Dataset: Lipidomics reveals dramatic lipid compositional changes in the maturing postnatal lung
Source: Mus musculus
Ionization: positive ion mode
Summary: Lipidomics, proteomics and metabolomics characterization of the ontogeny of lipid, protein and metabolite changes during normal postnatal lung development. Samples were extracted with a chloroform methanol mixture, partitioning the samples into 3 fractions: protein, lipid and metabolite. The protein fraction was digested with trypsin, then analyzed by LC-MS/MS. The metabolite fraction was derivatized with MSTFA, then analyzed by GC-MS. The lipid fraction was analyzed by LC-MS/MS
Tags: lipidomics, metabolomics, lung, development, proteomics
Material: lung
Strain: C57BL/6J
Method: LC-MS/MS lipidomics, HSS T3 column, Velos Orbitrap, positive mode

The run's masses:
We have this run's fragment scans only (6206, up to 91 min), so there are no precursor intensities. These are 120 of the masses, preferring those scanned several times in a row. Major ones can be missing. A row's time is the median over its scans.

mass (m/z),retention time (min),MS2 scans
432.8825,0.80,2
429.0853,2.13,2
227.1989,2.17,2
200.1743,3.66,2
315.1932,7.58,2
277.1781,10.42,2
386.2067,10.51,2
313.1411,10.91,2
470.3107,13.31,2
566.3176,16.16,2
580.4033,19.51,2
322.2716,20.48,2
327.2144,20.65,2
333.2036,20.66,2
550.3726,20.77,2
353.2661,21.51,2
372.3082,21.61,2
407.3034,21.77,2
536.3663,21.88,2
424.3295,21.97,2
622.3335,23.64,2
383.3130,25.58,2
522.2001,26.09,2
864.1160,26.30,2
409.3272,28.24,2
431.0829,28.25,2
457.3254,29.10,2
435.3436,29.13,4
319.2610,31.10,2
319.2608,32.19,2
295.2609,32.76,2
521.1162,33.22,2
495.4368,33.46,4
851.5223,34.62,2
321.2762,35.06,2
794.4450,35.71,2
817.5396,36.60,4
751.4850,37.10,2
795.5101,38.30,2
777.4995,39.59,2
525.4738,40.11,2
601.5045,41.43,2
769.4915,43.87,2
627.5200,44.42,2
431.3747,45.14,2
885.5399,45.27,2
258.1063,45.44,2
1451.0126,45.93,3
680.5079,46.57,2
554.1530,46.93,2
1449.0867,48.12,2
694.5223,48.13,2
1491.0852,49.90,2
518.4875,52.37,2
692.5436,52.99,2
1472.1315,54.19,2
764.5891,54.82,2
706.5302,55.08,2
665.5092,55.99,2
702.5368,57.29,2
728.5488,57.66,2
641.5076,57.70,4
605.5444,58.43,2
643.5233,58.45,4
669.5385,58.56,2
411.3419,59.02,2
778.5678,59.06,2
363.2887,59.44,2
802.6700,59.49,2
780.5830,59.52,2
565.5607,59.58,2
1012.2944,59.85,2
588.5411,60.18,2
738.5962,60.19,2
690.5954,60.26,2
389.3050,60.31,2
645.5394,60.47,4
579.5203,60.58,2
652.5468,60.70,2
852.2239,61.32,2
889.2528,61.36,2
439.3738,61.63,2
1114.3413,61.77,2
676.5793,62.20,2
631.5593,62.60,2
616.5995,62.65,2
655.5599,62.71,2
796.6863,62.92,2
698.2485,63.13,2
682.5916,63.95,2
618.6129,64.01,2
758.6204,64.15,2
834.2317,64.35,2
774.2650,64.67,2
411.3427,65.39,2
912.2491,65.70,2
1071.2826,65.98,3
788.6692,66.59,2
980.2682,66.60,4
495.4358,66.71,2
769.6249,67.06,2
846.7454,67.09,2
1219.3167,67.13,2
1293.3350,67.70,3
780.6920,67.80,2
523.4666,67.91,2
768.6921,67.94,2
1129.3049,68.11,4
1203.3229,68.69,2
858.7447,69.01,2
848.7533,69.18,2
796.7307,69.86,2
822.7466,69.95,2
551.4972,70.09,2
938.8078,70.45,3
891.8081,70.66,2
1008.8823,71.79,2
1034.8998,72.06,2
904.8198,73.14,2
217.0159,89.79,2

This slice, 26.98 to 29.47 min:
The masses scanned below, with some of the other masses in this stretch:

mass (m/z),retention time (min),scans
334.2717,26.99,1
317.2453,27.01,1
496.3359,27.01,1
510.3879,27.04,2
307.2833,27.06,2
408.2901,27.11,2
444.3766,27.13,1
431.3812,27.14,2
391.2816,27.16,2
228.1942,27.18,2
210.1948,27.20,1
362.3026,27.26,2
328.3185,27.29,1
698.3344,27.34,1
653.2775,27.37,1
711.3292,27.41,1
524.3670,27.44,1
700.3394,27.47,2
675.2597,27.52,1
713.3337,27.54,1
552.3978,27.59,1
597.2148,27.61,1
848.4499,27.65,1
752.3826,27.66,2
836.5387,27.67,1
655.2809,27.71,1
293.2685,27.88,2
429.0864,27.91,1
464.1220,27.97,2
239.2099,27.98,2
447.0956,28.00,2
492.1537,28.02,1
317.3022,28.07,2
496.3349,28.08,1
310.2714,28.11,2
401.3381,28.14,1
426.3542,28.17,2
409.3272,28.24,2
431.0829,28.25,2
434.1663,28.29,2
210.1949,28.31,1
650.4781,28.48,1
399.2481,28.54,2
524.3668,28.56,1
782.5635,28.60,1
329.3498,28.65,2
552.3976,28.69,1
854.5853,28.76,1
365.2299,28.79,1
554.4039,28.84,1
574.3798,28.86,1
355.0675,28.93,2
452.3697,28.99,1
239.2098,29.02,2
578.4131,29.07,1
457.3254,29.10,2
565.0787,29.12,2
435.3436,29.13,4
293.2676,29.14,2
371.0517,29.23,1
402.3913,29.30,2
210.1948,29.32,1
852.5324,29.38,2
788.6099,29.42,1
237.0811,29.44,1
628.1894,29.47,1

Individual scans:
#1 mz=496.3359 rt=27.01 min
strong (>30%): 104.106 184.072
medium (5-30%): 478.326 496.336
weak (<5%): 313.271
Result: lysophosphatidylcholine; LPC 16:0; C24H50NO7P; [M+H]+.
Peaks:
  m/z 104.106 C5H14NO+
  m/z 184.072 C5H15NO4P+
  m/z 478.326 C24H49NO6P+ (loss of H2O)
  m/z 496.336 precursor

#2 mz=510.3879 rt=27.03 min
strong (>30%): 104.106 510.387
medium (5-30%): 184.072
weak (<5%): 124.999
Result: Probably LPC O-18:0, C26H56NO6P, as [M+H]+.
Peaks:
  m/z 104.106 C5H14NO+
  m/z 184.072 C5H15NO4P+
  m/z 510.387 precursor

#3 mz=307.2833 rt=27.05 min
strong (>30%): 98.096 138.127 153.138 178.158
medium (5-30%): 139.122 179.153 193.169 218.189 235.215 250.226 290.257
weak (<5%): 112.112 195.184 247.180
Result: Likely formula C18H34N4 ([M+H]+, ion C18H35N4+).
Peaks:
  m/z 98.096 C6H12N+
  m/z 112.112 C7H14N+
  m/z 138.127 C9H16N+
  m/z 139.122 C8H15N2+
  m/z 153.138 C9H17N2+
  m/z 178.158 C12H20N+
  m/z 179.153 C11H19N2+
  m/z 193.169 C12H21N2+
  m/z 195.184 C12H23N2+
  m/z 218.189 C15H24N+ (loss of C3H11N3)
  m/z 235.215 C15H27N2+ (loss of C3H8N2)
  m/z 250.226 C15H28N3+ (loss of C3H7N)
  m/z 290.257 C18H32N3+ (loss of NH3)
Possible structures for C18H34N4 [M+H]+ (probability):
  CC1(C)CC(=NN=C2CC(C)(C)NC(C)(C)C2)CC(C)(C)N1: 22%
  CCC1CC(=NN=C2CC(C)(C)NC(C)(C)C2)CC(C)(C)N1: 9%
  something else: 69%

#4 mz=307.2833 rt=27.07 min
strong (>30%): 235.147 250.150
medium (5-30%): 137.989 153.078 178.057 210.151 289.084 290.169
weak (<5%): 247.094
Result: Ion formula C18H35N4+; adduct and structure open. This scan alone may not settle the call. Much of the strong signal is not assigned to this ion.

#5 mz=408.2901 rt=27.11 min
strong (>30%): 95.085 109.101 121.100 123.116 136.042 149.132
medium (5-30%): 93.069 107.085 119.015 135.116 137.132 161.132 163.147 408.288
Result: Likely formula C24H41NO2S ([M+H]+, ion C24H42NO2S+). Likely class: Prenol lipids.
Peaks:
  m/z 93.069 C7H9+
  m/z 95.085 C7H11+
  m/z 107.085 C8H11+
  m/z 109.101 C8H13+
  m/z 119.015 C4H7O2S+
  m/z 121.100 C9H13+
  m/z 123.116 C9H15+
  m/z 135.116 C10H15+
  m/z 136.042 C4H10NO2S+
  m/z 137.132 C10H17+
  m/z 149.132 C11H17+
  m/z 161.132 C12H17+
  m/z 163.147 C12H19+
  m/z 408.288 precursor
Possible structures for C24H41NO2S [M+H]+ (probability):
  COC(=O)C(N)CSCC=C(C)CCC=C(C)CCC=C(C)CCC=C(C)C: 33%
  COC(=O)C(CS)NCC=C(C)CCC=C(C)CCC=C(C)CCC=C(C)C: 5%
  COC(=O)C(N)CSC(C=C(C)CCC=C(C)C)CC=C(C)CCC=C(C)C: 3%
  something else: 59%

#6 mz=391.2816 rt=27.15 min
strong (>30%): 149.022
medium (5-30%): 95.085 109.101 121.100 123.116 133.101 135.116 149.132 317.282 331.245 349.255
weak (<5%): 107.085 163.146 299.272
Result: Likely formula C24H38O4 ([M+H]+, ion C24H39O4+).
Peaks:
  m/z 95.085 C7H11+
  m/z 107.085 C8H11+
  m/z 109.101 C8H13+
  m/z 121.100 C9H13+
  m/z 123.116 C9H15+
  m/z 133.101 C10H13+
  m/z 135.116 C10H15+
  m/z 149.022 C8H5O3+
  m/z 149.132 C11H17+
  m/z 163.146 C12H19+
  m/z 317.282 C22H37O+ (loss of C2H2O3)

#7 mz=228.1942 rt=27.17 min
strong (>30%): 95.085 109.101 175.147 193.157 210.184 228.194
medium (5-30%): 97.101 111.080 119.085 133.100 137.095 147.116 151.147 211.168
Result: Ion formula C13H26NO2+; adduct and structure open. Likely class: Fatty Acyls.
Peaks:
  m/z 95.085 C7H11+
  m/z 97.101 C7H13+
  m/z 109.101 C8H13+
  m/z 111.080 C7H11O+
  m/z 119.085 C9H11+
  m/z 133.100 C10H13+
  m/z 147.116 C11H15+
  m/z 151.147 C11H19+ (loss of C2H7NO2)
  m/z 175.147 C13H19+ (loss of 2 H2O + NH3)
  m/z 193.157 C13H21O+ (loss of H2O + NH3)
  m/z 210.184 C13H24NO+ (loss of H2O)
  m/z 211.168 C13H23O2+ (loss of NH3)
  m/z 228.194 precursor

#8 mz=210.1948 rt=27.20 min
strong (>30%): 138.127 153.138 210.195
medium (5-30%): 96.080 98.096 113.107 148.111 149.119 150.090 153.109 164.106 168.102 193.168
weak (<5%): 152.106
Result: Likely formula C12H23N3 ([M+H]+, ion C12H24N3+).
Peaks:
  m/z 96.080 C6H10N+
  m/z 98.096 C6H12N+
  m/z 113.107 C6H13N2+ (loss of C6H11N)
  m/z 138.127 C9H16N+ (loss of C3H8N2)
  m/z 149.119 C10H15N+•
  m/z 153.138 C9H17N2+ (loss of C3H7N)
  m/z 193.168 C12H21N2+ (loss of NH3)
  m/z 210.195 precursor

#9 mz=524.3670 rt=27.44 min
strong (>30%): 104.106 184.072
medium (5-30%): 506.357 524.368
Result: Lipid: LPC 18:0 (C26H54NO7P, [M+H]+).
Peaks:
  m/z 104.106 C5H14NO+
  m/z 184.072 C5H15NO4P+
  m/z 506.357 C26H53NO6P+ (loss of H2O)
  m/z 524.368 precursor

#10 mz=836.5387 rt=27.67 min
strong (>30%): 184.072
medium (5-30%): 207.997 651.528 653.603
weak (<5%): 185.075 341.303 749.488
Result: Likely formula C46H78NO10P ([M+H]+, ion C46H79NO10P+). Likely class: Glycerophospholipids.
Peaks:
  m/z 184.072 C5H15NO4P+

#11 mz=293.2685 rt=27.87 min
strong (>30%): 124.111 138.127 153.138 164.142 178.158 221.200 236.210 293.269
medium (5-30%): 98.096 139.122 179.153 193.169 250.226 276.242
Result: Likely formula C17H32N4 ([M+H]+, ion C17H33N4+).
Peaks:
  m/z 98.096 C6H12N+
  m/z 124.111 C8H14N+
  m/z 138.127 C9H16N+
  m/z 139.122 C8H15N2+
  m/z 153.138 C9H17N2+
  m/z 164.142 C11H18N+
  m/z 178.158 C12H20N+
  m/z 179.153 C11H19N2+
  m/z 193.169 C12H21N2+
  m/z 221.200 C14H25N2+ (loss of C3H8N2)
  m/z 236.210 C14H26N3+ (loss of C3H7N)
  m/z 250.226 C15H28N3+ (loss of C2H5N)
  m/z 276.242 C17H30N3+ (loss of NH3)
  m/z 293.269 precursor

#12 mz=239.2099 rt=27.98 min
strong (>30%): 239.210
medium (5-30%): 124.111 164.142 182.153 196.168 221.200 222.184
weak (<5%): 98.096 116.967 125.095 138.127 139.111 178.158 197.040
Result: Likely formula C14H26N2O ([M+H]+, ion C14H27N2O+).
Peaks:
  m/z 98.096 C6H12N+
  m/z 124.111 C8H14N+
  m/z 125.095 C8H13O+
  m/z 138.127 C9H16N+
  m/z 139.111 C9H15O+
  m/z 164.142 C11H18N+ (loss of C3H9NO)
  m/z 178.158 C12H20N+ (loss of C2H7NO)
  m/z 182.153 C11H20NO+ (loss of C3H7N)
  m/z 196.168 C12H22NO+ (loss of C2H5N)
  m/z 221.200 C14H25N2+ (loss of H2O)
  m/z 222.184 C14H24NO+ (loss of NH3)
  m/z 239.210 precursor

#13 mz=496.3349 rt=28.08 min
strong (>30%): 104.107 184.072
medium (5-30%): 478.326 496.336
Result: LPC 16:0, C24H50NO7P, [M+H]+; lysophosphatidylcholine by its class-specific fragments.
Peaks:
  m/z 104.107 C5H14NO+
  m/z 184.072 C5H15NO4P+
  m/z 478.326 C24H49NO6P+ (loss of H2O)
  m/z 496.336 precursor

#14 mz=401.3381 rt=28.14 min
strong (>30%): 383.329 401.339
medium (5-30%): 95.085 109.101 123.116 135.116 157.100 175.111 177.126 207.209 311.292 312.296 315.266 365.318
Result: Ion formula C27H45O2+; adduct and structure open. Likely class: Steroids and steroid derivatives.
Peaks:
  m/z 95.085 C7H11+
  m/z 109.101 C8H13+
  m/z 123.116 C9H15+
  m/z 135.116 C10H15+
  m/z 157.100 C12H13+
  m/z 175.111 C12H15O+
  m/z 177.126 C12H17O+
  m/z 207.209 C15H27+
  m/z 311.292 C20H39O2+ (loss of C7H6)
  m/z 315.266 C22H35O+ (loss of C5H10O)
  m/z 365.318 C27H41+ (loss of 2 H2O)
  m/z 383.329 C27H43O+ (loss of H2O)
  m/z 401.339 precursor

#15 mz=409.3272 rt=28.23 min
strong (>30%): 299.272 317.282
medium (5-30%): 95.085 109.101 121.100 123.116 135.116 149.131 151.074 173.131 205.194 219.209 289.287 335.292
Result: Ion formula C25H45O4+; adduct and structure open.
Peaks:
  m/z 95.085 C7H11+
  m/z 109.101 C8H13+
  m/z 121.100 C9H13+
  m/z 123.116 C9H15+
  m/z 135.116 C10H15+
  m/z 149.131 C11H17+
  m/z 151.074 C9H11O2+
  m/z 173.131 C13H17+
  m/z 205.194 C15H25+
  m/z 219.209 C16H27+
  m/z 289.287 C21H37+
  m/z 299.272 C22H35+
  m/z 317.282 C22H37O+ (loss of C3H8O3)
  m/z 335.292 C22H39O2+ (loss of C3H6O2)

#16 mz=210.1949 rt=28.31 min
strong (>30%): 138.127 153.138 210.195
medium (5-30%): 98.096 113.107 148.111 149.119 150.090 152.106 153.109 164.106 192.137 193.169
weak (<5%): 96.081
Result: Likely formula C12H23N3 ([M+H]+, ion C12H24N3+).
Peaks:
  m/z 96.081 C6H10N+
  m/z 98.096 C6H12N+
  m/z 113.107 C6H13N2+ (loss of C6H11N)
  m/z 138.127 C9H16N+ (loss of C3H8N2)
  m/z 149.119 C10H15N+•
  m/z 153.138 C9H17N2+ (loss of C3H7N)
  m/z 193.169 C12H21N2+ (loss of NH3)
  m/z 210.195 precursor

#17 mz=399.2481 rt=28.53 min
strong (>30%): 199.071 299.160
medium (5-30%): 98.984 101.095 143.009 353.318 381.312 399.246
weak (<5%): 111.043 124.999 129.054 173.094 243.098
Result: Level 3: C18H39O7P | [M+H]+ | Tri(butoxyethyl)phosphate or isomer | CCCCOCCOP(=O)(OCCOCCCC)OCCOCCCC. Class: Organic acids and derivatives > Organic phosphoric acids and derivatives.
Peaks:
  m/z 98.984 H4O4P+
  m/z 101.095 C6H13O+
  m/z 124.999 C2H6O4P+
  m/z 143.009 C2H8O5P+
  m/z 199.071 C6H16O5P+
  m/z 243.098 C8H20O6P+
  m/z 299.160 C12H28O6P+
  m/z 399.246 precursor

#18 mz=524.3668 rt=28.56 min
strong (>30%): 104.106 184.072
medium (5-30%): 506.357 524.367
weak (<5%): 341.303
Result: Fragments are those of a lysophosphatidylcholine. Mass fits LPC 18:0, C26H54NO7P, as [M+H]+.
Peaks:
  m/z 104.106 C5H14NO+
  m/z 184.072 C5H15NO4P+
  m/z 506.357 C26H53NO6P+ (loss of H2O)
  m/z 524.367 precursor

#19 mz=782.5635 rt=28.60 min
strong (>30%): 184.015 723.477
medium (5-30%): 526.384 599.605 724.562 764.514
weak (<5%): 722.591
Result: Likely formula C44H80NO8P ([M+H]+, ion C44H81NO8P+). Likely class: Glycerophospholipids.
Peaks:
  m/z 184.015 C7H7NO3P+
  m/z 526.384 C26H57NO7P+
  m/z 724.562 C42H79NO6P+ (loss of C2H2O2)

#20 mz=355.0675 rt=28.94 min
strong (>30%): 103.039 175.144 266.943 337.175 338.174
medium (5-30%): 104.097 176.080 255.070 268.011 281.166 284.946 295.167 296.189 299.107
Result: Likely siloxane background ion. This scan alone may not settle the call.

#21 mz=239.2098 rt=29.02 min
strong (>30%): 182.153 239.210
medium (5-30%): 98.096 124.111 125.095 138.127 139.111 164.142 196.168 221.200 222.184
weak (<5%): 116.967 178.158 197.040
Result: Likely formula C14H26N2O ([M+H]+, ion C14H27N2O+).
Peaks:
  m/z 98.096 C6H12N+
  m/z 124.111 C8H14N+
  m/z 125.095 C8H13O+
  m/z 138.127 C9H16N+
  m/z 139.111 C9H15O+
  m/z 164.142 C11H18N+ (loss of C3H9NO)
  m/z 178.158 C12H20N+ (loss of C2H7NO)
  m/z 182.153 C11H20NO+ (loss of C3H7N)
  m/z 196.168 C12H22NO+ (loss of C2H5N)
  m/z 221.200 C14H25N2+ (loss of H2O)
  m/z 222.184 C14H24NO+ (loss of NH3)
  m/z 239.210 precursor

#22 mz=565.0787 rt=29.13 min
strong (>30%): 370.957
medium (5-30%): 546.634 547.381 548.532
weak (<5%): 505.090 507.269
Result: Tentative composition C16H27N2O16P2+.

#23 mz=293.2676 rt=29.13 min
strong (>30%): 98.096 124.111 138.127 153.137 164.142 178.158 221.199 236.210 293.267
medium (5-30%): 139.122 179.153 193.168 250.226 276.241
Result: Likely formula C17H32N4 ([M+H]+, ion C17H33N4+).
Peaks:
  m/z 98.096 C6H12N+
  m/z 124.111 C8H14N+
  m/z 138.127 C9H16N+
  m/z 139.122 C8H15N2+
  m/z 153.137 C9H17N2+
  m/z 164.142 C11H18N+
  m/z 178.158 C12H20N+
  m/z 179.153 C11H19N2+
  m/z 193.168 C12H21N2+
  m/z 221.199 C14H25N2+ (loss of C3H8N2)
  m/z 236.210 C14H26N3+ (loss of C3H7N)
  m/z 250.226 C15H28N3+ (loss of C2H5N)
  m/z 276.241 C17H30N3+ (loss of NH3)
  m/z 293.267 precursor

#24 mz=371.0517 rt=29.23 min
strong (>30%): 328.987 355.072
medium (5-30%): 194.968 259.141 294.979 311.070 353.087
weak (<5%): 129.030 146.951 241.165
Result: Likely metal adduct ion. This scan alone may not settle the call.

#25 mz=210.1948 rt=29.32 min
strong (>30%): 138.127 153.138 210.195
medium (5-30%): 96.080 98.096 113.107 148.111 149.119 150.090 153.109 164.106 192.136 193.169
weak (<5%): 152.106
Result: Likely formula C12H23N3 ([M+H]+, ion C12H24N3+).
Peaks:
  m/z 96.080 C6H10N+
  m/z 98.096 C6H12N+
  m/z 113.107 C6H13N2+ (loss of C6H11N)
  m/z 138.127 C9H16N+ (loss of C3H8N2)
  m/z 149.119 C10H15N+•
  m/z 153.138 C9H17N2+ (loss of C3H7N)
  m/z 193.169 C12H21N2+ (loss of NH3)
  m/z 210.195 precursor

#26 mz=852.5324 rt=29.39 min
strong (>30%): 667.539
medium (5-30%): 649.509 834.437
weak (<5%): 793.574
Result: Tentative composition C46H79NO11P+. This scan alone may not settle the call.
Peaks:
  m/z 667.539 C40H76O5P+

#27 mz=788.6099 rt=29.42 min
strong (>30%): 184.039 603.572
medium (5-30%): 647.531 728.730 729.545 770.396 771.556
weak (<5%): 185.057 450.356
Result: Tentatively the lipid PC 36:1 (C44H86NO8P, [M+H]+).

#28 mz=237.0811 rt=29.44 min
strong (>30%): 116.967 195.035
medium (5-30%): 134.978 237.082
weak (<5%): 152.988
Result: Likely inorganic or metal-containing ion.

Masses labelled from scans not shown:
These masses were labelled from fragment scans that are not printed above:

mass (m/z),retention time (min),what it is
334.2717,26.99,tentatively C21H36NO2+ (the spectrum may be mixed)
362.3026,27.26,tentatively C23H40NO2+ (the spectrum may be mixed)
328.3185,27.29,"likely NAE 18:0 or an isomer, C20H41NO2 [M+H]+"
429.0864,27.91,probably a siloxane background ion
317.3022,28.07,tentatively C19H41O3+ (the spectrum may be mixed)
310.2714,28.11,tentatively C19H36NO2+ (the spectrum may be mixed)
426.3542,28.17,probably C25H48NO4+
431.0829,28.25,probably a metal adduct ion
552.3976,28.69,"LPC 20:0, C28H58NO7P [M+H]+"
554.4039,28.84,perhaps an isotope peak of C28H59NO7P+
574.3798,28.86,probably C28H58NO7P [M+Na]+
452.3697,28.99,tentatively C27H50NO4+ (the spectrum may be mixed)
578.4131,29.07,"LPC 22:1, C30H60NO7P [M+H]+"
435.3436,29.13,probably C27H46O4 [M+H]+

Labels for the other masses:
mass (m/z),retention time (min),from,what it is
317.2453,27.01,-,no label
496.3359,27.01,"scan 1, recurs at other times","LPC 16:0, C24H50NO7P [M+H]+ (perhaps background, or a peak's tail)"
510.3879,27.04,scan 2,"likely LPC O-18:0, C26H56NO6P [M+H]+"
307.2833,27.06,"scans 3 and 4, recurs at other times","probably C18H34N4 [M+H]+ (perhaps background, or a peak's tail)"
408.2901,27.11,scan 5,probably C24H41NO2S [M+H]+
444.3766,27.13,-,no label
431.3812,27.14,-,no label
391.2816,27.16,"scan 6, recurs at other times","probably C24H38O4 [M+H]+ (perhaps background, or a peak's tail)"
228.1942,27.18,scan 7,C13H26NO2+
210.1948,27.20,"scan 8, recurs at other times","probably C12H23N3 [M+H]+ (perhaps background, or a peak's tail)"
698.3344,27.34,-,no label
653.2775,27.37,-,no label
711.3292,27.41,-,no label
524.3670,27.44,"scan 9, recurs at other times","LPC 18:0, C26H54NO7P [M+H]+ (perhaps background, or a peak's tail)"
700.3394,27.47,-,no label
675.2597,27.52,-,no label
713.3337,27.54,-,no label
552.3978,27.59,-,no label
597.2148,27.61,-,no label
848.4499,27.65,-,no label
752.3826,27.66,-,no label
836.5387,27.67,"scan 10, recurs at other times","probably C46H78NO10P [M+H]+ (perhaps background, or a peak's tail)"
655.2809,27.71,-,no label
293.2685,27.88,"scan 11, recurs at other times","probably C17H32N4 [M+H]+ (perhaps background, or a peak's tail)"
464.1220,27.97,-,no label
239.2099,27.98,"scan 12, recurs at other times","probably C14H26N2O [M+H]+ (perhaps background, or a peak's tail)"
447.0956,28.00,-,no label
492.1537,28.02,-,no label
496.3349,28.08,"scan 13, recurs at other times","LPC 16:0, C24H50NO7P [M+H]+ (perhaps background, or a peak's tail)"
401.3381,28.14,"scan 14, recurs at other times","C27H45O2+ (perhaps background, or a peak's tail)"
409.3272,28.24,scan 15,C25H45O4+
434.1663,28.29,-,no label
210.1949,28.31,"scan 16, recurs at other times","probably C12H23N3 [M+H]+ (perhaps background, or a peak's tail)"
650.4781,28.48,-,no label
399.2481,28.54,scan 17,"tentatively Tri(butoxyethyl)phosphate or an isomer, C18H39O7P [M+H]+, usually a lab contaminant"
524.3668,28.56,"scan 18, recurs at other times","LPC 18:0, C26H54NO7P [M+H]+ (perhaps background, or a peak's tail)"
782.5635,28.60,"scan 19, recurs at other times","probably C44H80NO8P [M+H]+ (perhaps background, or a peak's tail)"
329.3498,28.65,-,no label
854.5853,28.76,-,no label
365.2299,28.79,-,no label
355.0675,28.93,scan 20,probably a siloxane background ion
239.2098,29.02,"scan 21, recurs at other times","probably C14H26N2O [M+H]+ (perhaps background, or a peak's tail)"
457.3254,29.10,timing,probably [M+Na]+ of the molecule that gives 435.3436 (C27H46O4)
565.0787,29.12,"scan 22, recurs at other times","tentatively C16H27N2O16P2+ (perhaps background, or a peak's tail)"
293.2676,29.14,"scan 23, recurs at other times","probably C17H32N4 [M+H]+ (perhaps background, or a peak's tail)"
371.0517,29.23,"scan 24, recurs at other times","probably a metal adduct ion (perhaps background, or a peak's tail)"
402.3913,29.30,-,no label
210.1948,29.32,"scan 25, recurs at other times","probably C12H23N3 [M+H]+ (perhaps background, or a peak's tail)"
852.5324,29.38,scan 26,tentatively C46H79NO11P+
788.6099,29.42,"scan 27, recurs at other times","tentatively PC 36:1, C44H86NO8P [M+H]+ (perhaps background, or a peak's tail)"
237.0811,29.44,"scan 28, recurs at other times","probably an inorganic or metal-containing ion (perhaps background, or a peak's tail)"
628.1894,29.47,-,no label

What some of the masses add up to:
- At 29.13 min, 2 masses probably come from one molecule, C27H46O4: 435.3436 [M+H]+ and 457.3254 [M+Na]+.